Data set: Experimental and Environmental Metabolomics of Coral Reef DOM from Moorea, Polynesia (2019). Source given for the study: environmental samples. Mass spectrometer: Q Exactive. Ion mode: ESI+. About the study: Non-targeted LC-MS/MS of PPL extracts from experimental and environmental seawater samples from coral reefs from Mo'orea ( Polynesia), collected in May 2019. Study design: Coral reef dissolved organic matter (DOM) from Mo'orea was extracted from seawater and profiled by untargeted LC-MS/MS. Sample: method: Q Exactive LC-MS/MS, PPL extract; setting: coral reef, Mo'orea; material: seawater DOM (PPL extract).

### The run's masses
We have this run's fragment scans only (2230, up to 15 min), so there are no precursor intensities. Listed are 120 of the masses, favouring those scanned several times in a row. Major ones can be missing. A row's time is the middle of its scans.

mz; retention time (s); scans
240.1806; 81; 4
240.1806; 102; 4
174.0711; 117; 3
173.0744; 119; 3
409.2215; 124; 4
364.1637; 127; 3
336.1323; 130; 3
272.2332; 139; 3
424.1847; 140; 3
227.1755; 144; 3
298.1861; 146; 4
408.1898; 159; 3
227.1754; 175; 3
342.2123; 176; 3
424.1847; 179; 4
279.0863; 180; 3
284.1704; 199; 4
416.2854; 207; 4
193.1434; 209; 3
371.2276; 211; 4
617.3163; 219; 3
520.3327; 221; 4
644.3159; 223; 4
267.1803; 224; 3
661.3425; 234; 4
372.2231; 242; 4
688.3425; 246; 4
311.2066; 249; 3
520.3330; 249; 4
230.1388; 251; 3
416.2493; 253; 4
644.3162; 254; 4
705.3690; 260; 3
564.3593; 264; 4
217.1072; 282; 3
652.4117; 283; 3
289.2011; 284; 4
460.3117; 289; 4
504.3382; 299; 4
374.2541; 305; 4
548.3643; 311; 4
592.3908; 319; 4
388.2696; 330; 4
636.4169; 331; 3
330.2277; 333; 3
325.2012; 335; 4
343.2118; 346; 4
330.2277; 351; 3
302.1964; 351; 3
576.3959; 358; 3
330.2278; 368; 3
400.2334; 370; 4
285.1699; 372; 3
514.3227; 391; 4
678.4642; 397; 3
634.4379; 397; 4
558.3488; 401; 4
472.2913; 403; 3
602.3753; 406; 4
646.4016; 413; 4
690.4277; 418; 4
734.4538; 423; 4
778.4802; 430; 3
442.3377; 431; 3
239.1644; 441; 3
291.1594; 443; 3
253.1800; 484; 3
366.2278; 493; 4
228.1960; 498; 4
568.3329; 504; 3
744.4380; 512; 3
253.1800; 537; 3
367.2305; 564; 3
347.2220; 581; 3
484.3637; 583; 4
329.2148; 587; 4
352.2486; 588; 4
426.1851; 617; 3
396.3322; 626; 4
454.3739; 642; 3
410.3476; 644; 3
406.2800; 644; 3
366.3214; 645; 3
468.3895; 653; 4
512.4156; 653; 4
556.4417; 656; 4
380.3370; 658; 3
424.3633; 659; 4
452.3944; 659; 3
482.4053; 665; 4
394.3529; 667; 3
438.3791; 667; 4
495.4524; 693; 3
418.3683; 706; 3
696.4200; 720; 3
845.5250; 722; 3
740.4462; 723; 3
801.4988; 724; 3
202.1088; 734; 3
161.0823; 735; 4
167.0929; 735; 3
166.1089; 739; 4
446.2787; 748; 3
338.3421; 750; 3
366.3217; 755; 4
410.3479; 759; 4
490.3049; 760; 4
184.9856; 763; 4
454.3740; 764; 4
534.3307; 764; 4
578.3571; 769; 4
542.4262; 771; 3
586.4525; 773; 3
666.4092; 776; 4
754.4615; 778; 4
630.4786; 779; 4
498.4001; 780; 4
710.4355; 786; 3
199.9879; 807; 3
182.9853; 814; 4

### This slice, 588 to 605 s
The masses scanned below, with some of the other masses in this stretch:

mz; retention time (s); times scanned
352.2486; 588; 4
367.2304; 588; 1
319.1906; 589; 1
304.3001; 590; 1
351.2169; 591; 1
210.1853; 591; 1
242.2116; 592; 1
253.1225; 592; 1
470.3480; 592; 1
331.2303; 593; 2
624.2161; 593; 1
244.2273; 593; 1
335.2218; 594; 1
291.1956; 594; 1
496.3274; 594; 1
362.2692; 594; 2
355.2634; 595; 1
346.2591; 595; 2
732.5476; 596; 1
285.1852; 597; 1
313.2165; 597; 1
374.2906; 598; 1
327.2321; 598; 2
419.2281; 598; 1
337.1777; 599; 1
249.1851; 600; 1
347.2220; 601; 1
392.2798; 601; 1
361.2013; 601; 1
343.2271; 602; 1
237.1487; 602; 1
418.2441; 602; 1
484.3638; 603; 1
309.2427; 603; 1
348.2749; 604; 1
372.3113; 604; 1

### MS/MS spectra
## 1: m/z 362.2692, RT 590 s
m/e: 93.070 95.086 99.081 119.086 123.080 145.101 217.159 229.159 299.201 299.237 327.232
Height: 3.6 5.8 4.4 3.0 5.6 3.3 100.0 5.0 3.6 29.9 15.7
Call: Composition C22H36NO3+; not identified further. (p = 0.99).
Peaks:
- 95.086: C7H11+
- 99.081: C6H11O+
- 123.080: C8H11O+
- 217.159: C15H21O+
- 229.159: C16H21O+
- 299.237: C21H31O+ (CH5NO2 lost)
- 327.232: C22H31O2+ (H2O + NH3 lost)

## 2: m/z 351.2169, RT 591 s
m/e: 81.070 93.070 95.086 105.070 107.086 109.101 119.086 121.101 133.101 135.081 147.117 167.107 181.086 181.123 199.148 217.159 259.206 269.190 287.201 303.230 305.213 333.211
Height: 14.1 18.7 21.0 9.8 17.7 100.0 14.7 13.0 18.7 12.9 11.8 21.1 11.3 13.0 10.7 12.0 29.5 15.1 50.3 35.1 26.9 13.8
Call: C20H31O5+; most likely C20H30O5 as [M+H]+. No structure assigned. (p = 0.92).
Ranked candidates for C20H30O5 [M+H]+:
- Pedunculatic acid, CC(C)C12CC(O)C(=O)C3C4(C)CCCC(C)(C(=O)O)C4CCC31O2, p=6%
- CC1C(=O)C23CC(O)C4C(C)(C(=O)O)CCCC4(C)C2(O)CCC1C3, p=4%
- other, p=90%
Peaks:
- 81.070: C6H9+
- 93.070: C7H9+
- 95.086: C7H11+
- 105.070: C8H9+
- 107.086: C8H11+
- 109.101: C8H13+
- 119.086: C9H11+
- 121.101: C9H13+
- 135.081: C9H11O+
- 147.117: C11H15+
- 167.107: C10H15O2+
- 181.086: C10H13O3+
- 181.123: C11H17O2+
- 199.148: C15H19+
- 217.159: C15H21O+
- 259.206: C18H27O+ (C2H4O4 lost)
- 269.190: C19H25O+
- 287.201: C19H27O2+ (CH2O2 + H2O lost)

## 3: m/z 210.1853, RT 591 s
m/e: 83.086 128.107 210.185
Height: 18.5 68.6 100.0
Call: C13H24NO+; most likely C13H23NO as [M+H]+. No structure assigned. (p = 0.97).
Ranked candidates for C13H23NO [M+H]+:
- N,N-dicyclohexylformamide, O=CN(C1CCCCC1)C1CCCCC1, p=40%
- N-cyclohexylcyclohexanecarboxamide, O=C(NC1CCCCC1)C1CCCCC1, p=7%
- other, p=53%
Peaks:
- 83.086: C6H11+
- 128.107: C7H14NO+ (C6H10 lost)
- 210.185: C13H24NO+ (precursor)

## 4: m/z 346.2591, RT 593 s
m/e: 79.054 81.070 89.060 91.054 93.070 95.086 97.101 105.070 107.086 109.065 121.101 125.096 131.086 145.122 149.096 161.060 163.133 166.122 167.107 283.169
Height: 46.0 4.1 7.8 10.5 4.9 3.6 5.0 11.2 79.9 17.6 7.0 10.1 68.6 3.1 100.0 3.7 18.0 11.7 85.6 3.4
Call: C18H36NO5+; most likely C18H32O5 as [M+NH4]+. No structure assigned. (p = 0.89).
Peaks:
- 79.054: C6H7+
- 81.070: C6H9+
- 91.054: C7H7+
- 93.070: C7H9+
- 97.101: C7H13+
- 105.070: C8H9+
- 107.086: C8H11+
- 109.065: C7H9O+
- 121.101: C9H13+
- 125.096: C8H13O+
- 131.086: C10H11+
- 149.096: C10H13O+
- 163.133: C8H19O3+
- 166.122: C10H16NO+
- 167.107: C10H15O2+

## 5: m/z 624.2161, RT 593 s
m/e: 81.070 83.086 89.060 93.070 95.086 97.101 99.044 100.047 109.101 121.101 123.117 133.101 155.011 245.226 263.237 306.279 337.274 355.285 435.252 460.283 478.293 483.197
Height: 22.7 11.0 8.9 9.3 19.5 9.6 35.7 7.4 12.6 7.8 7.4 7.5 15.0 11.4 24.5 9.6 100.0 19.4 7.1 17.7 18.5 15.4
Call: Neutral losses: C2H8NO4P to 483.197. Small ions: 123.117 C9H15+, 121.101 C9H13+, 109.101 C8H13+, 99.044 C5H7O2+, 97.101 C7H13+, 95.086 C7H11+, 93.070 C7H9+, 89.060 C4H9O2+, 83.086 C6H11+, 81.070 C6H9+. No confident formula. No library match.

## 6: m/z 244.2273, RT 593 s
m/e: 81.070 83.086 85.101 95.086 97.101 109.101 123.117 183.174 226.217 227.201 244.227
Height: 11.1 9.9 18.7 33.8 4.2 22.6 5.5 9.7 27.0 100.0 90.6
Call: [M+H]+ of C14H29NO2; a weak lead is N-lauroylethanolamine, CCCCCCCCCCCC(=O)NCCO or something close to it. (p = 0.52).
Peaks:
- 81.070: C6H9+
- 83.086: C6H11+
- 85.101: C6H13+
- 95.086: C7H11+
- 97.101: C7H13+
- 109.101: C8H13+
- 123.117: C9H15+
- 183.174: C12H23O+ (C2H7NO lost)
- 226.217: C14H28NO+ (H2O lost)
- 227.201: C14H27O2+ (NH3 lost)
- 244.227: C14H30NO2+ (precursor)

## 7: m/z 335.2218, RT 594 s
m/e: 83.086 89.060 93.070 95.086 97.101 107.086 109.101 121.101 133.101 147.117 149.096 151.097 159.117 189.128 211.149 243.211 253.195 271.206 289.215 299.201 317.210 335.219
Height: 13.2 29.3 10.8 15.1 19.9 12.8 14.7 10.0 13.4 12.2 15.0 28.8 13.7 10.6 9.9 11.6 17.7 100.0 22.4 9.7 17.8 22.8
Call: Composition C20H31O4+; not identified further. (p = 1.00).
Peaks:
- 83.086: C6H11+
- 93.070: C7H9+
- 95.086: C7H11+
- 97.101: C7H13+
- 107.086: C8H11+
- 109.101: C8H13+
- 121.101: C9H13+
- 147.117: C11H15+
- 149.096: C10H13O+
- 151.097: C6H15O4+
- 159.117: C12H15+
- 189.128: C13H17O+
- 243.211: C18H27+ (C2H4O4 lost)
- 253.195: C19H25+
- 271.206: C19H27O+ (CH2O2 + H2O lost)
- 299.201: C20H27O2+ (2 H2O lost)
- 317.210: C20H29O3+ (H2O lost)
- 335.219: C20H31O4+ (precursor)

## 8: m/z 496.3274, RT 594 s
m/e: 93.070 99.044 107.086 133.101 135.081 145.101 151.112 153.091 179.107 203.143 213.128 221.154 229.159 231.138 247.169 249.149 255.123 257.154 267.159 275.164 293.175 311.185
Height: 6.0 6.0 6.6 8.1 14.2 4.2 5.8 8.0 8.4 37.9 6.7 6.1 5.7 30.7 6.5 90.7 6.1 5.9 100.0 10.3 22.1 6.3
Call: Tentative composition C27H46NO7+. (p = 0.81).
Peaks:
- 93.070: C7H9+
- 99.044: C5H7O2+
- 107.086: C8H11+
- 135.081: C9H11O+
- 145.101: C11H13+
- 151.112: C10H15O+
- 153.091: C9H13O2+
- 179.107: C11H15O2+
- 203.143: C14H19O+
- 213.128: C15H17O+
- 221.154: C14H21O2+
- 229.159: C16H21O+
- 231.138: C15H19O2+
- 247.169: C16H23O2+
- 249.149: C15H21O3+
- 255.123: C13H19O5+
- 257.154: C17H21O2+
- 267.159: C15H23O4+
- 275.164: C17H23O3+
- 293.175: C17H25O4+
- 311.185: C17H27O5+

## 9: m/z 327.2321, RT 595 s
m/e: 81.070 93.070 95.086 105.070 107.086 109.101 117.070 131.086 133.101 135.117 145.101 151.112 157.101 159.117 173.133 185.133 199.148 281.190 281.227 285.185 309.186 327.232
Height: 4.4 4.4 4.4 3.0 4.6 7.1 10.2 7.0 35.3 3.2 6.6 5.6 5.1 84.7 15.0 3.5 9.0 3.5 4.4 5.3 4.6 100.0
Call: Composition C22H31O2+; not identified further. (p = 1.00). Likely class: Prenol lipids.
Peaks:
- 81.070: C6H9+
- 93.070: C7H9+
- 95.086: C7H11+
- 107.086: C8H11+
- 109.101: C8H13+
- 117.070: C9H9+
- 131.086: C10H11+
- 145.101: C11H13+
- 151.112: C10H15O+
- 157.101: C12H13+
- 159.117: C12H15+
- 173.133: C13H17+
- 185.133: C14H17+
- 199.148: C15H19+
- 281.190: C20H25O+ (C2H6O lost)
- 281.227: C21H29+ (CH2O2 lost)
- 285.185: C19H25O2+ (C3H6 lost)
- 327.232: C22H31O2+ (precursor)

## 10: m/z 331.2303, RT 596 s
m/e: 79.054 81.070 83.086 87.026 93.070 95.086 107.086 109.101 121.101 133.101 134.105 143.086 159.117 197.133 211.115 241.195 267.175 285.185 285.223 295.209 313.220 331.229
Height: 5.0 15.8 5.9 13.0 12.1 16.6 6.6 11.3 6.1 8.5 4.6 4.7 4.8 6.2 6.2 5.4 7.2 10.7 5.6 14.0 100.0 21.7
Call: C18H35O3S+; most likely C18H34O3S as [M+H]+. No structure assigned. (p = 0.79).
Ranked candidates for C18H34O3S [M+H]+:
- O=C(O)CCCCCCCC1CCC(CCCCCCO)S1 (in silico), p=7%
- 8-[3-[(2R)-2-hydroxyoctyl]thiiran-2-yl]octanoic acid, CCCCCCC(O)CC1SC1CCCCCCCC(=O)O, p=4%
- other, p=89%
Peaks:
- 79.054: C6H7+
- 81.070: C6H9+
- 83.086: C6H11+
- 87.026: C4H7S+
- 93.070: C7H9+
- 95.086: C7H11+
- 107.086: C8H11+
- 109.101: C8H13+
- 121.101: C9H13+
- 143.086: C11H11+
- 159.117: C12H15+
- 241.195: C18H25+
- 295.209: C18H31OS+ (2 H2O lost)
- 313.220: C18H33O2S+ (H2O lost)
- 331.229: C18H35O3S+ (precursor)

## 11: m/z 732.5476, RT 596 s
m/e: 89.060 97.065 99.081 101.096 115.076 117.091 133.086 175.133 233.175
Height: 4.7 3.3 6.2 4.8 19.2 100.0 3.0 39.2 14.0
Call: [M+NH4]+ of C36H74O13, probably PPG (12), CC(O)COC(C)COC(C)COC(C)COC(C)COC(C)COC(C)COC(C)COC(C)COC(C)COC(C)COC(C)CO. (p = 0.89).
Ranked candidates for C36H74O13 [M+NH4]+:
- PPG (12), CC(O)COC(C)COC(C)COC(C)COC(C)COC(C)COC(C)COC(C)COC(C)COC(C)COC(C)COC(C)CO, p=89%
- other, p=11%
Peaks:
- 89.060: C4H9O2+ from *COC(C)CO
- 99.081: C6H11O+
- 101.096: C6H13O+
- 115.076: C6H11O2+
- 117.091: C6H13O2+
- 175.133: C9H19O3+
- 233.175: C12H25O4+

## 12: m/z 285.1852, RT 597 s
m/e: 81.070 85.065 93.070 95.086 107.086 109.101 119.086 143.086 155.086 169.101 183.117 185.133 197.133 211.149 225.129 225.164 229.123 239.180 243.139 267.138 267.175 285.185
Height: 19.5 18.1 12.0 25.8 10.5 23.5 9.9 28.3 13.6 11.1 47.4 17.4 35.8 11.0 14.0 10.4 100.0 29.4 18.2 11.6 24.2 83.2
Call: Composition C19H25O2+; not identified further. (p = 1.00).
Peaks:
- 81.070: C6H9+
- 85.065: C5H9O+
- 93.070: C7H9+
- 95.086: C7H11+
- 107.086: C8H11+
- 109.101: C8H13+
- 119.086: C9H11+
- 143.086: C11H11+
- 155.086: C12H11+
- 169.101: C13H13+
- 183.117: C14H15+
- 185.133: C14H17+
- 197.133: C15H17+ (C4H8O2 lost)
- 211.149: C16H19+ (C3H6O2 lost)
- 225.164: C17H21+ (C2H4O2 lost)
- 229.123: C15H17O2+ (C4H8 lost)
- 239.180: C18H23+ (CH2O2 lost)
- 243.139: C16H19O2+ (C3H6 lost)
- 267.175: C19H23O+ (H2O lost)
- 285.185: C19H25O2+ (precursor)

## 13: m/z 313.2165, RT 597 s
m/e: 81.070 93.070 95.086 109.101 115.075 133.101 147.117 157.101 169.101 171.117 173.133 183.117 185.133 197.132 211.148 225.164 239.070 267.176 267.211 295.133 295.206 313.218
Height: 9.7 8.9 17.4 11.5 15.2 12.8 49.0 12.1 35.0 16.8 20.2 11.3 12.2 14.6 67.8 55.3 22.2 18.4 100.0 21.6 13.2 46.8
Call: Composition C21H29O2+; not identified further. (p = 1.00). Likely class: Prenol lipids.
Peaks:
- 81.070: C6H9+
- 93.070: C7H9+
- 95.086: C7H11+
- 109.101: C8H13+
- 115.075: C6H11O2+
- 147.117: C11H15+
- 157.101: C12H13+
- 169.101: C13H13+
- 171.117: C13H15+
- 173.133: C13H17+
- 183.117: C14H15+
- 185.133: C14H17+
- 197.132: C15H17+
- 211.148: C16H19+
- 225.164: C17H21+ (C4H8O2 lost)
- 267.176: C19H23O+ (C2H6O lost)
- 267.211: C20H27+ (CH2O2 lost)
- 295.206: C21H27O+ (H2O lost)
- 313.218: C21H29O2+ (precursor)

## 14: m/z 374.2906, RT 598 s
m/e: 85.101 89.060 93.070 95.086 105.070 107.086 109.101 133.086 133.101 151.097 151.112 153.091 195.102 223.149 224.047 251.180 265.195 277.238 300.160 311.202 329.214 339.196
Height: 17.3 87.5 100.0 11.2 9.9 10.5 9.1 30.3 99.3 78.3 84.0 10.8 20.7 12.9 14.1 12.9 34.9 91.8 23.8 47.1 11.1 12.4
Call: Tentative composition C20H40NO5+. (p = 0.85).
Ranked candidates for C20H36O5 [M+NH4]+:
- PGF1alpha (LMFA03010137), CCCCCC(O)C=CC1C(O)CC(O)C1CCCCCCC(=O)O, p=24%
- other, p=76%
Peaks:
- 85.101: C6H13+
- 93.070: C7H9+
- 95.086: C7H11+
- 105.070: C8H9+
- 107.086: C8H11+
- 109.101: C8H13+
- 151.097: C6H15O4+
- 151.112: C10H15O+
- 153.091: C9H13O2+
- 195.102: C11H15O3+
- 277.238: C15H33O4+ (C5H7NO lost)

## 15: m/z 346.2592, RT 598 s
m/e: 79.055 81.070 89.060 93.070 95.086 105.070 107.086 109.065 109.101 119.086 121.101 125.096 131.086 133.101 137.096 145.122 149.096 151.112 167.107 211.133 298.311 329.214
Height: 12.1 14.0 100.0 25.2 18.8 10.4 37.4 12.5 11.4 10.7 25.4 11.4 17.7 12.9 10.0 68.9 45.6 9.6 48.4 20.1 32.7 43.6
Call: C18H36NO5+; most likely C18H32O5 as [M+NH4]+. No structure assigned. (p = 0.94).
Peaks:
- 79.055: C6H7+
- 81.070: C6H9+
- 93.070: C7H9+
- 95.086: C7H11+
- 105.070: C8H9+
- 107.086: C8H11+
- 109.065: C7H9O+
- 109.101: C8H13+
- 119.086: C9H11+
- 121.101: C9H13+
- 125.096: C8H13O+
- 131.086: C10H11+
- 137.096: C9H13O+
- 145.122: C8H17O2+
- 149.096: C10H13O+
- 151.112: C10H15O+
- 167.107: C10H15O2+

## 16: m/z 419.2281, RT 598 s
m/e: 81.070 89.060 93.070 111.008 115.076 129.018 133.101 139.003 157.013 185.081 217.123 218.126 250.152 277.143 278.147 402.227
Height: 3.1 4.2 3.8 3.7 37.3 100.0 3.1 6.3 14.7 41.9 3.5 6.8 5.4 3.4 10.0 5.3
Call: C20H35O9+; most likely C20H34O9 as [M+H]+. No structure assigned. (p = 0.96). Likely class: Carboxylic acids and derivatives.
Ranked candidates for C20H34O9 [M+H]+:
- CCCCOC(=O)COC(=O)CC(O)(CC(=O)OCCCC)C(=O)OCCCC, p=9%
- CCCCOC(=O)COC(=O)C(O)(CC(=O)OCCCC)CC(=O)OCCCC, p=7%
- other, p=84%
Peaks:
- 89.060: C4H9O2+
- 115.076: C6H11O2+
- 129.018: C5H5O4+
- 157.013: C6H5O5+
- 185.081: C9H13O4+

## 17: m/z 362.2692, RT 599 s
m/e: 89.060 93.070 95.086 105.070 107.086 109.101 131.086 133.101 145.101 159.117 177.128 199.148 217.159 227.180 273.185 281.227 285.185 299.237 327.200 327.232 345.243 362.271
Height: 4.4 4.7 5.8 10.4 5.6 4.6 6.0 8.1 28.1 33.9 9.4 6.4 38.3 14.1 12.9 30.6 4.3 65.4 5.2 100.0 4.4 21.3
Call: Composition C22H36NO3+; not identified further. (p = 0.99).
Peaks:
- 93.070: C7H9+
- 95.086: C7H11+
- 105.070: C8H9+
- 107.086: C8H11+
- 109.101: C8H13+
- 131.086: C10H11+
- 145.101: C11H13+
- 159.117: C12H15+
- 177.128: C12H17O+
- 199.148: C15H19+
- 217.159: C15H21O+
- 227.180: C17H23+
- 273.185: C18H25O2+ (C4H11NO lost)
- 281.227: C21H29+
- 285.185: C19H25O2+
- 299.237: C21H31O+ (CH5NO2 lost)
- 327.232: C22H31O2+ (H2O + NH3 lost)
- 345.243: C22H33O3+ (NH3 lost)
- 362.271: C22H36NO3+ (precursor)

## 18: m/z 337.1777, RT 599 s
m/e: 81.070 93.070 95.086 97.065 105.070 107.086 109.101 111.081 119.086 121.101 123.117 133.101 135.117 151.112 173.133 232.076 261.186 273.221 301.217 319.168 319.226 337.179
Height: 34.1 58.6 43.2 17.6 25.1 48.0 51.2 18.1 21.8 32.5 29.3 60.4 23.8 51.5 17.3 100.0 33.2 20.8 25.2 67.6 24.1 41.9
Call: Composition C20H26NaO3+; not identified further. This ion alone may not settle the call. (p = 0.94).
Peaks:
- 81.070: C6H9+
- 93.070: C7H9+
- 95.086: C7H11+
- 97.065: C6H9O+
- 105.070: C8H9+
- 107.086: C8H11+
- 109.101: C8H13+
- 111.081: C7H11O+
- 119.086: C9H11+
- 121.101: C9H13+
- 123.117: C9H15+
- 135.117: C10H15+
- 151.112: C10H15O+
- 173.133: C13H17+
- 261.186: C17H25O2+ (C3HNaO lost)
- 319.168: C20H24NaO2+ (H2O lost)
- 337.179: C20H26NaO3+ (precursor)

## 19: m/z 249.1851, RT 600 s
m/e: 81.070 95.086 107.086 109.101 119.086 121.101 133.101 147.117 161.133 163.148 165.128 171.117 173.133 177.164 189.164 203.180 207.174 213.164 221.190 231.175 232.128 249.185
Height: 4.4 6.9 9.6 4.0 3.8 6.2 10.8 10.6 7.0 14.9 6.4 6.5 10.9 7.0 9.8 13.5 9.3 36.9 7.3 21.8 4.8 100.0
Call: C16H25O2+; most likely C16H24O2 as [M+H]+. No structure assigned. (p = 0.77).
Peaks:
- 81.070: C6H9+
- 95.086: C7H11+
- 107.086: C8H11+
- 109.101: C8H13+
- 119.086: C9H11+
- 121.101: C9H13+
- 147.117: C11H15+
- 161.133: C12H17+ (C4H8O2 lost)
- 163.148: C12H19+ (C4H6O2 lost)
- 165.128: C11H17O+ (C5H8O lost)
- 171.117: C13H15+
- 173.133: C13H17+ (C3H8O2 lost)
- 177.164: C13H21+ (C3H4O2 lost)
- 189.164: C14H21+ (C2H4O2 lost)
- 203.180: C15H23+ (CH2O2 lost)
- 207.174: C14H23O+ (C2H2O lost)
- 213.164: C16H21+ (2 H2O lost)
- 221.190: C15H25O+ (CO lost)
- 231.175: C16H23O+ (H2O lost)
- 249.185: C16H25O2+ (precursor)

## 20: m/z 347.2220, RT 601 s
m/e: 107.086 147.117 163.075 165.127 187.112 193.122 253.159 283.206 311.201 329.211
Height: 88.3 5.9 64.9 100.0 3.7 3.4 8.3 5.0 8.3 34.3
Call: C21H31O4+; most likely C21H30O4 as [M+H]+. No structure assigned. (p = 0.79).
Peaks:
- 107.086: C8H11+
- 147.117: C11H15+
- 163.075: C10H11O2+
- 165.127: C11H17O+
- 253.159: C18H21O+
- 283.206: C20H27O+ (CH2O2 + H2O lost)
- 311.201: C21H27O2+ (2 H2O lost)
- 329.211: C21H29O3+ (H2O lost)

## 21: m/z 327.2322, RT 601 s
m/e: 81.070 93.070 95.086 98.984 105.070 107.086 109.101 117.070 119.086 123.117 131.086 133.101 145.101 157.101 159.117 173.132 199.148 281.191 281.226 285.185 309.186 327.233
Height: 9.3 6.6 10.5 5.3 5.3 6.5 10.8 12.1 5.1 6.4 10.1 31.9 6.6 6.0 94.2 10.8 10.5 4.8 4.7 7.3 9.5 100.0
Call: Composition C22H31O2+; not identified further. (p = 1.00).
Peaks:
- 81.070: C6H9+
- 93.070: C7H9+
- 95.086: C7H11+
- 105.070: C8H9+
- 107.086: C8H11+
- 109.101: C8H13+
- 117.070: C9H9+
- 119.086: C9H11+
- 123.117: C9H15+
- 131.086: C10H11+
- 145.101: C11H13+
- 157.101: C12H13+
- 159.117: C12H15+
- 173.132: C13H17+
- 199.148: C15H19+
- 281.191: C20H25O+ (C2H6O lost)
- 281.226: C21H29+ (CH2O2 lost)
- 285.185: C19H25O2+ (C3H6 lost)
- 327.233: C22H31O2+ (precursor)

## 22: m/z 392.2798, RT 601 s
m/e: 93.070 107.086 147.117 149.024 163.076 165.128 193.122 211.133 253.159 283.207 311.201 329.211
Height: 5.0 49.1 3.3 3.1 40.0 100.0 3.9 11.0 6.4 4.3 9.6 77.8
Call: Tentative composition C23H38NO4+. (p = 0.89).
Peaks:
- 93.070: C7H9+
- 107.086: C8H11+
- 163.076: C10H11O2+
- 165.128: C11H17O+
- 211.133: C12H19O3+
- 283.207: C20H27O+
- 311.201: C21H27O2+
- 329.211: C21H29O3+

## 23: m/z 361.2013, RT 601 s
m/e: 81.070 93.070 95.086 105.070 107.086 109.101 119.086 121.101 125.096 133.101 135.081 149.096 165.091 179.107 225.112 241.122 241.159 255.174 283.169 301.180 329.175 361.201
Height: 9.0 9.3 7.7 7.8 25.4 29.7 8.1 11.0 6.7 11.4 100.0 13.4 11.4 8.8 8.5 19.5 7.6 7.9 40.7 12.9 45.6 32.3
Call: Composition C21H29O5+; not identified further. (p = 0.99).
Peaks:
- 81.070: C6H9+
- 93.070: C7H9+
- 95.086: C7H11+
- 105.070: C8H9+
- 107.086: C8H11+
- 109.101: C8H13+
- 119.086: C9H11+
- 121.101: C9H13+
- 125.096: C8H13O+
- 135.081: C9H11O+
- 149.096: C10H13O+
- 165.091: C10H13O2+
- 179.107: C11H15O2+
- 225.112: C12H17O4+
- 241.122: C16H17O2+
- 241.159: C17H21O+
- 255.174: C18H23O+
- 283.169: C19H23O2+ (C2H6O3 lost)
- 301.180: C19H25O3+ (C2H4O2 lost)
- 329.175: C20H25O4+ (CH4O lost)
- 361.201: C21H29O5+ (precursor)

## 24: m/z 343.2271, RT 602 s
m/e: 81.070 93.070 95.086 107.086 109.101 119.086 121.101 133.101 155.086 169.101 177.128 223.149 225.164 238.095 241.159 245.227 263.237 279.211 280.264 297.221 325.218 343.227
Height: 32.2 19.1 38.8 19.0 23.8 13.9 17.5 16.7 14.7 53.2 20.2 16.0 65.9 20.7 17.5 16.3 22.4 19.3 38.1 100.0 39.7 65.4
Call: Composition C22H31O3+; not identified further. (p = 1.00).
Peaks:
- 81.070: C6H9+
- 93.070: C7H9+
- 95.086: C7H11+
- 107.086: C8H11+
- 109.101: C8H13+
- 119.086: C9H11+
- 121.101: C9H13+
- 155.086: C12H11+
- 169.101: C13H13+
- 177.128: C12H17O+
- 223.149: C17H19+
- 225.164: C17H21+
- 241.159: C17H21O+
- 245.227: C18H29+ (C4H2O3 lost)
- 279.211: C21H27+ (CH2O2 + H2O lost)
- 297.221: C21H29O+ (CH2O2 lost)
- 343.227: C22H31O3+ (precursor)

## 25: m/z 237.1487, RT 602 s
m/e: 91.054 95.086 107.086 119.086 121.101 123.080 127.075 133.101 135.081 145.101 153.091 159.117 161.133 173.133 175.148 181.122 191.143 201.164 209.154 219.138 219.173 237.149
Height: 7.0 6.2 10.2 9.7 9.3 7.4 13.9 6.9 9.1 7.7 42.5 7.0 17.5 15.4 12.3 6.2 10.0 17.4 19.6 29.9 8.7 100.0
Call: C14H21O3+; most likely C14H20O3 as [M+H]+. No structure assigned. (p = 0.71).
Peaks:
- 91.054: C7H7+
- 95.086: C7H11+
- 107.086: C8H11+
- 119.086: C9H11+
- 121.101: C9H13+
- 123.080: C8H11O+
- 127.075: C7H11O2+
- 135.081: C9H11O+
- 145.101: C11H13+ (C3H8O3 lost)
- 153.091: C9H13O2+ (C5H8O lost)
- 159.117: C12H15+ (C2H6O3 lost)
- 161.133: C12H17+ (C2H4O3 lost)
- 173.133: C13H17+ (CH2O2 + H2O lost)
- 175.148: C13H19+ (CH2O3 lost)
- 181.122: C11H17O2+ (C3H4O lost)
- 191.143: C13H19O+ (CH2O2 lost)
- 209.154: C13H21O2+ (CO lost)
- 219.138: C14H19O2+ (H2O lost)
- 237.149: C14H21O3+ (precursor)

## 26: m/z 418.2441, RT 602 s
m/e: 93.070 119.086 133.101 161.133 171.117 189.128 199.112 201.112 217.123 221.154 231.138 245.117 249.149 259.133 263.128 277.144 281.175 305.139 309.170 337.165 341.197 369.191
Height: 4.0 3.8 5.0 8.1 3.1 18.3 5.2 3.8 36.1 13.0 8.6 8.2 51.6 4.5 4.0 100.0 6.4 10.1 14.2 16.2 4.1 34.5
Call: C20H36NO8+; most likely C20H32O8 as [M+NH4]+. No structure assigned. Some main peaks are unassigned, so the spectrum may be mixed.

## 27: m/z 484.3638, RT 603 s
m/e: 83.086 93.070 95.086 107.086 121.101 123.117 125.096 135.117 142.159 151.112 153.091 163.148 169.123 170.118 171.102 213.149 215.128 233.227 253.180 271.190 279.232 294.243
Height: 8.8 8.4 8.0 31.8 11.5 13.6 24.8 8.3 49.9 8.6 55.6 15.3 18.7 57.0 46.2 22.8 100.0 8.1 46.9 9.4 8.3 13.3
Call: Composition C27H50NO6+; not identified further. (p = 0.93).
Peaks:
- 83.086: C6H11+
- 93.070: C7H9+
- 95.086: C7H11+
- 107.086: C8H11+
- 121.101: C9H13+
- 123.117: C9H15+
- 125.096: C8H13O+
- 135.117: C10H15+
- 151.112: C10H15O+
- 153.091: C9H13O2+
- 163.148: C12H19+
- 169.123: C10H17O2+
- 170.118: C9H16NO2+
- 171.102: C9H15O3+
- 213.149: C12H21O3+
- 215.128: C11H19O4+
- 233.227: C17H29+
- 253.180: C15H25O3+
- 271.190: C15H27O4+
- 279.232: C18H31O2+
- 294.243: C18H32NO2+

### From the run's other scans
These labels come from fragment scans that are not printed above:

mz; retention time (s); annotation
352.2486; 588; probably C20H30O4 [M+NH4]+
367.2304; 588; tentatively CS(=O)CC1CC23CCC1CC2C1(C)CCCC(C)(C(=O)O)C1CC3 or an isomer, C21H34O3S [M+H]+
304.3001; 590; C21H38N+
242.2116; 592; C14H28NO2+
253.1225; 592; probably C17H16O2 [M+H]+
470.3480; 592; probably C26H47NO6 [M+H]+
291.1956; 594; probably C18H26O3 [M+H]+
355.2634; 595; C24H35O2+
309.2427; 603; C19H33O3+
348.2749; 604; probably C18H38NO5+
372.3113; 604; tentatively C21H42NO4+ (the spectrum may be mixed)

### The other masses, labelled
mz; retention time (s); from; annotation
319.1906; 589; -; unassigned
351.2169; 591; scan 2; probably C20H30O5 [M+H]+
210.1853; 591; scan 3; probably C13H23NO [M+H]+
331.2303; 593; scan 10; probably C18H34O3S [M+H]+
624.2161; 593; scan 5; unassigned
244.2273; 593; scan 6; tentatively N-lauroylethanolamine or an isomer, C14H29NO2 [M+H]+
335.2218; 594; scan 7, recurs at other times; C20H31O4+ (perhaps background, or a peak's tail)
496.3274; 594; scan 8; tentatively C27H46NO7+
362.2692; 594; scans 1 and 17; C22H36NO3+
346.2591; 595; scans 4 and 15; probably C18H32O5 [M+NH4]+
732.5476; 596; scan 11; likely PPG (12), C36H74O13 [M+NH4]+, usually a lab contaminant
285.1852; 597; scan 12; C19H25O2+
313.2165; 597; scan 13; C21H29O2+
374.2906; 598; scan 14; tentatively C20H40NO5+
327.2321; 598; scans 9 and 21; C22H31O2+
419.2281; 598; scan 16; probably C20H34O9 [M+H]+
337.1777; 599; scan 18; probably C20H26NaO3+
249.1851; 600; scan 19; probably C16H24O2 [M+H]+
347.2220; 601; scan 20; probably C21H30O4 [M+H]+
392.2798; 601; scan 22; tentatively C23H38NO4+
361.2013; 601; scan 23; C21H29O5+
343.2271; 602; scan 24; C22H31O3+
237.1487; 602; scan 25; probably C14H20O3 [M+H]+
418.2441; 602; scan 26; probably C20H32O8 [M+NH4]+ (the spectrum may be mixed)
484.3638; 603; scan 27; C27H50NO6+